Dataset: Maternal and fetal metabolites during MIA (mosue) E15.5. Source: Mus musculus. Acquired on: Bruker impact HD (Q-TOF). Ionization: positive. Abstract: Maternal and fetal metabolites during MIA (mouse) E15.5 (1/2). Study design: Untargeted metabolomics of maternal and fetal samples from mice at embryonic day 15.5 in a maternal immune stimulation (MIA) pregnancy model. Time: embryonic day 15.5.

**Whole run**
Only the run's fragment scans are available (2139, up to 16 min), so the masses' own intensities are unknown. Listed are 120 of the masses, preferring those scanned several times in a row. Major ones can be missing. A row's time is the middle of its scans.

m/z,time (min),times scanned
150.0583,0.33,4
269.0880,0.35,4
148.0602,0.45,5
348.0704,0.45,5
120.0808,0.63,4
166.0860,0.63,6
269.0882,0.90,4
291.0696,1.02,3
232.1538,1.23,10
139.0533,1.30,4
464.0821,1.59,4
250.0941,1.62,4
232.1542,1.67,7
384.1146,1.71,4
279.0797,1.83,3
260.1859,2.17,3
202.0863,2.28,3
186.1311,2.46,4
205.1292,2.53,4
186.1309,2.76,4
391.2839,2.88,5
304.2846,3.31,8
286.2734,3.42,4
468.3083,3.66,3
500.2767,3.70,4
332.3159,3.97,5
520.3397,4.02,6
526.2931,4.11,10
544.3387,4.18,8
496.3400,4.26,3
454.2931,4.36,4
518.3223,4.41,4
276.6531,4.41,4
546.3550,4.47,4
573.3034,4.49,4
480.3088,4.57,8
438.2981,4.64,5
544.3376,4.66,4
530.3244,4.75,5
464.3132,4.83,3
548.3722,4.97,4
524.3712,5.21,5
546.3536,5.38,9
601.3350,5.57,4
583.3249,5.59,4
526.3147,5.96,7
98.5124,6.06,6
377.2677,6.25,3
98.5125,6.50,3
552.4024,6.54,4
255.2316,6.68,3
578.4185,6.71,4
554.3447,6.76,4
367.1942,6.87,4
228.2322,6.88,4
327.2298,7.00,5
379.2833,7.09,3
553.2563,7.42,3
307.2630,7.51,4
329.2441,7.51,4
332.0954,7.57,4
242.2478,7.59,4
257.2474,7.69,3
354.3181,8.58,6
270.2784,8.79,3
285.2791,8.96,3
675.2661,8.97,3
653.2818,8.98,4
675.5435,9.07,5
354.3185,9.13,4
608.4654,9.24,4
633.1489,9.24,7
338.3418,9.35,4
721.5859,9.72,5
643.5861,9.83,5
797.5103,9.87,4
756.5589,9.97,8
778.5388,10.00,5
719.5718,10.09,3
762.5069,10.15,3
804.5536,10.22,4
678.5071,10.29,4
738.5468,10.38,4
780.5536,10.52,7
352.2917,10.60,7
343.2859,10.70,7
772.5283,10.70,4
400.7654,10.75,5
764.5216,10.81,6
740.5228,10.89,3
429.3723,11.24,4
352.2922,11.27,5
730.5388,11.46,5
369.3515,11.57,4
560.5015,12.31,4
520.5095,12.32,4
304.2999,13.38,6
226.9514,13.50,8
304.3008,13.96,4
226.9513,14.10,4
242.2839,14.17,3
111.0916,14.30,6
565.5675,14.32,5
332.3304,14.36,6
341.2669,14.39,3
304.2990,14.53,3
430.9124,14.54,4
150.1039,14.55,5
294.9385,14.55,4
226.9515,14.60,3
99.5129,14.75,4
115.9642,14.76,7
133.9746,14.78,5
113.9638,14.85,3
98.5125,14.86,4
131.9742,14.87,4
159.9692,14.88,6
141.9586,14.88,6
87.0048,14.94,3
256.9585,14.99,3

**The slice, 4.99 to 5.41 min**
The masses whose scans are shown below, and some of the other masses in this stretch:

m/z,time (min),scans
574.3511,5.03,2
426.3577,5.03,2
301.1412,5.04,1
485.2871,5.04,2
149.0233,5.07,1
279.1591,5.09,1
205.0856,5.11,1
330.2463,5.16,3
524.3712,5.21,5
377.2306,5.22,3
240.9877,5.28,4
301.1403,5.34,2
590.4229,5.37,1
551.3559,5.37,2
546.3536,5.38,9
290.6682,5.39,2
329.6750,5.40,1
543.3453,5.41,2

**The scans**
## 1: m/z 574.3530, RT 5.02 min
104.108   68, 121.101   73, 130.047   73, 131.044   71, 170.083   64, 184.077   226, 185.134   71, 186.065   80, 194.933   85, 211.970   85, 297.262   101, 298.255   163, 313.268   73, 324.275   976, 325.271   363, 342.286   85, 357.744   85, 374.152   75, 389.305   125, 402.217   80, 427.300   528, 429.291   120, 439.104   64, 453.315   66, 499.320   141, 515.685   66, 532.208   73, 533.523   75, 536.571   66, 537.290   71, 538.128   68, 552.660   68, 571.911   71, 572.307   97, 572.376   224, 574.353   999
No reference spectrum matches. No formula scored well. Losses from the precursor: C2H5NO2 to 499.320. By mass alone: 121.101 C9H13+.

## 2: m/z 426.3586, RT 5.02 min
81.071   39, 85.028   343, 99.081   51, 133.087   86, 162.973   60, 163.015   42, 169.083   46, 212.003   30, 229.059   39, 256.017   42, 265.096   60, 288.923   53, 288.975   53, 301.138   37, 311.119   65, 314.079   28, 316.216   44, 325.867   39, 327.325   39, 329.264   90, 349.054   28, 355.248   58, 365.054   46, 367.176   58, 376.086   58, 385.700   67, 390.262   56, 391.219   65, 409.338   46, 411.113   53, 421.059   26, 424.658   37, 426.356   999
Composition C25H48NO4+; not identified further. A better scan would help confirm this.

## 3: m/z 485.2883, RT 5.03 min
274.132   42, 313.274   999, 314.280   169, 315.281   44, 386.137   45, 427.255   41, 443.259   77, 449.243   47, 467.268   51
Likely the lipid LPG 16:0 (C22H45O9P, [M+H]+).

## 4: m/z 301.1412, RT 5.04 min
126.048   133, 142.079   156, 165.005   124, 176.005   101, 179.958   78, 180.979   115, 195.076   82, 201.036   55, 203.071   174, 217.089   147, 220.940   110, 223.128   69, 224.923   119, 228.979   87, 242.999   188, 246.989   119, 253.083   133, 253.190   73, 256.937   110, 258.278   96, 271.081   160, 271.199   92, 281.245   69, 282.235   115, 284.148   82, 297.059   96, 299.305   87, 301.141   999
Best ion formula, uncertain: C16H22NaO4+. Another ion of the same compound would help confirm this.

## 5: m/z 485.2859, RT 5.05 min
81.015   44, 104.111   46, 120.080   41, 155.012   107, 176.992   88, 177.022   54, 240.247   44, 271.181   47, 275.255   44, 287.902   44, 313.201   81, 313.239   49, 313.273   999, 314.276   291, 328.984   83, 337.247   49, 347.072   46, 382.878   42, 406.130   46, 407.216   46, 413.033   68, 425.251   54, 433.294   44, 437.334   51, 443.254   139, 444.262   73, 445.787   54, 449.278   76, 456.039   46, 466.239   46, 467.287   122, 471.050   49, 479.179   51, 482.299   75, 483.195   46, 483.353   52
Likely the lipid LPG 16:0 (C22H45O9P, [M+H]+).

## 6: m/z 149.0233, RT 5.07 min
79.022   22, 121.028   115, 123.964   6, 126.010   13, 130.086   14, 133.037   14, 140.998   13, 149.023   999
Composition C8H5O3+; not identified further. Possibly formed in the source.

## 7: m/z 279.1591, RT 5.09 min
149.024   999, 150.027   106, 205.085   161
Peaks explained: 205.085 C12H13O3+, 149.024 C8H5O3+. C16H22O4, seen as [M+H]+. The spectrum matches Dibutyl phthalate, CCCCOC(=O)c1ccccc1C(=O)OCCCC (MSI level 2). The isomer Diisobutyl phthalate (CC(C)COC(=O)c1ccccc1C(=O)OCC(C)C) fits about as well.

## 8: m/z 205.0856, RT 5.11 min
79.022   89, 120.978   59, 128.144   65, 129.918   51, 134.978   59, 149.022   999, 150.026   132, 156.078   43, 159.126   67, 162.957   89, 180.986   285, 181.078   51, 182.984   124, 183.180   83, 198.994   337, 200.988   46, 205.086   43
Composition C12H13O3+; not identified further.

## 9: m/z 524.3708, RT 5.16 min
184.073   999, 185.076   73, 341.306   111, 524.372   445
[M+H]+ of LPC 18:0, C26H54NO7P (rule-based lipid annotation).

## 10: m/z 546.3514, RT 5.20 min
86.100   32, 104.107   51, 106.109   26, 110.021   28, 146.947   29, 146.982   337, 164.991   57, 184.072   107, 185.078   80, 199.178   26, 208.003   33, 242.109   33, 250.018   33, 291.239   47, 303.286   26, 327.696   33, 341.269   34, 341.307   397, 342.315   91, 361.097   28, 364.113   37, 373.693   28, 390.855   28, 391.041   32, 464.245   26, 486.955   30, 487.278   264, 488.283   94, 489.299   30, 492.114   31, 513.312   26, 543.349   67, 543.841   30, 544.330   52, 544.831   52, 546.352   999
Assigned product ions: 487.278 C23H45NaO7P+, 342.315 C24H40N+, 185.078 C7H14NaO4+, 146.982 C2H5NaO4P+. [M+Na]+ of PC O-18:0, C26H54NO7P.

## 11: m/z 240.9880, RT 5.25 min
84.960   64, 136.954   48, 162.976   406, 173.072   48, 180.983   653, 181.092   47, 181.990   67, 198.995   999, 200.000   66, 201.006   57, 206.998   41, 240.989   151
Reads as inorganic or metal-containing ion.

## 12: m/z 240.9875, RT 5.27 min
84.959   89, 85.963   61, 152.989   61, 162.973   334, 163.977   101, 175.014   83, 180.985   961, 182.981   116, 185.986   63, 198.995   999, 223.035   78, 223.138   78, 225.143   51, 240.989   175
Reads as inorganic or metal-containing ion.

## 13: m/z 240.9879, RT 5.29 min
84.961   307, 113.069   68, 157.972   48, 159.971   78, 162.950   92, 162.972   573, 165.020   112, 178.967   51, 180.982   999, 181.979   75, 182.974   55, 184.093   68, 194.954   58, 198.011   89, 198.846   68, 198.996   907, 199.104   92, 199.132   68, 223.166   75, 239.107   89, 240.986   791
Reads as inorganic or metal-containing ion.

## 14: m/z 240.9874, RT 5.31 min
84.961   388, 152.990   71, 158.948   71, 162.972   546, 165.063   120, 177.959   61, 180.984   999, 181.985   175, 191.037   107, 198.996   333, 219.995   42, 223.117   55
Reads as inorganic or metal-containing ion.

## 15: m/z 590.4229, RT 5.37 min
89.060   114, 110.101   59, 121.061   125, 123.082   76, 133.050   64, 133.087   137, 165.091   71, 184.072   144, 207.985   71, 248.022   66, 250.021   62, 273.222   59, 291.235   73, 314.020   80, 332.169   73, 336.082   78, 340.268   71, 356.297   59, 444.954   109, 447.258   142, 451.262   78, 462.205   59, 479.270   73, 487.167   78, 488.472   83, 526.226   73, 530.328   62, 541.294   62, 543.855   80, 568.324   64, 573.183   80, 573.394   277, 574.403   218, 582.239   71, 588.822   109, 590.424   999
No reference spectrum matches. No formula scored well. Losses from the precursor: NH3 to 573.394. By mass alone: 89.060 C4H9O2+.

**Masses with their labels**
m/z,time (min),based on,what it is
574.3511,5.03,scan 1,unknown
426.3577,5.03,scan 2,probably C25H48NO4+
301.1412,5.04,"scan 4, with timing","probably [M+Na]+ of the molecule that gives 279.1591 (putatively Dibutyl phthalate or an isomer), usually a lab contaminant"
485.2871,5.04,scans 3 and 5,"likely LPG 16:0, C22H45O9P [M+H]+"
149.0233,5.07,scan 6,C8H5O3+
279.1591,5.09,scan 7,"putatively Dibutyl phthalate or an isomer, C16H22O4 [M+H]+, usually a lab contaminant"
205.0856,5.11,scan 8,C12H13O3+
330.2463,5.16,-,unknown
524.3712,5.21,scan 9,"LPC 18:0, C26H54NO7P [M+H]+"
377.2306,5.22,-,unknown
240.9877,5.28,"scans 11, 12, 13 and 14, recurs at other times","probably an inorganic or metal-containing ion (perhaps background, or a peak's tail)"
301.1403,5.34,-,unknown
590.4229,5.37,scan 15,unknown
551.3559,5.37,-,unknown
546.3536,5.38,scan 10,"PC O-18:0, C26H54NO7P [M+Na]+"
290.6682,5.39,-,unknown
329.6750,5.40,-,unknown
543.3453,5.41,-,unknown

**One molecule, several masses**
- At 5.09 min, 2 masses probably come from one molecule, putatively Dibutyl phthalate or an isomer (C16H22O4), usually a lab contaminant: 279.1591 [M+H]+ and 301.1412 [M+Na]+.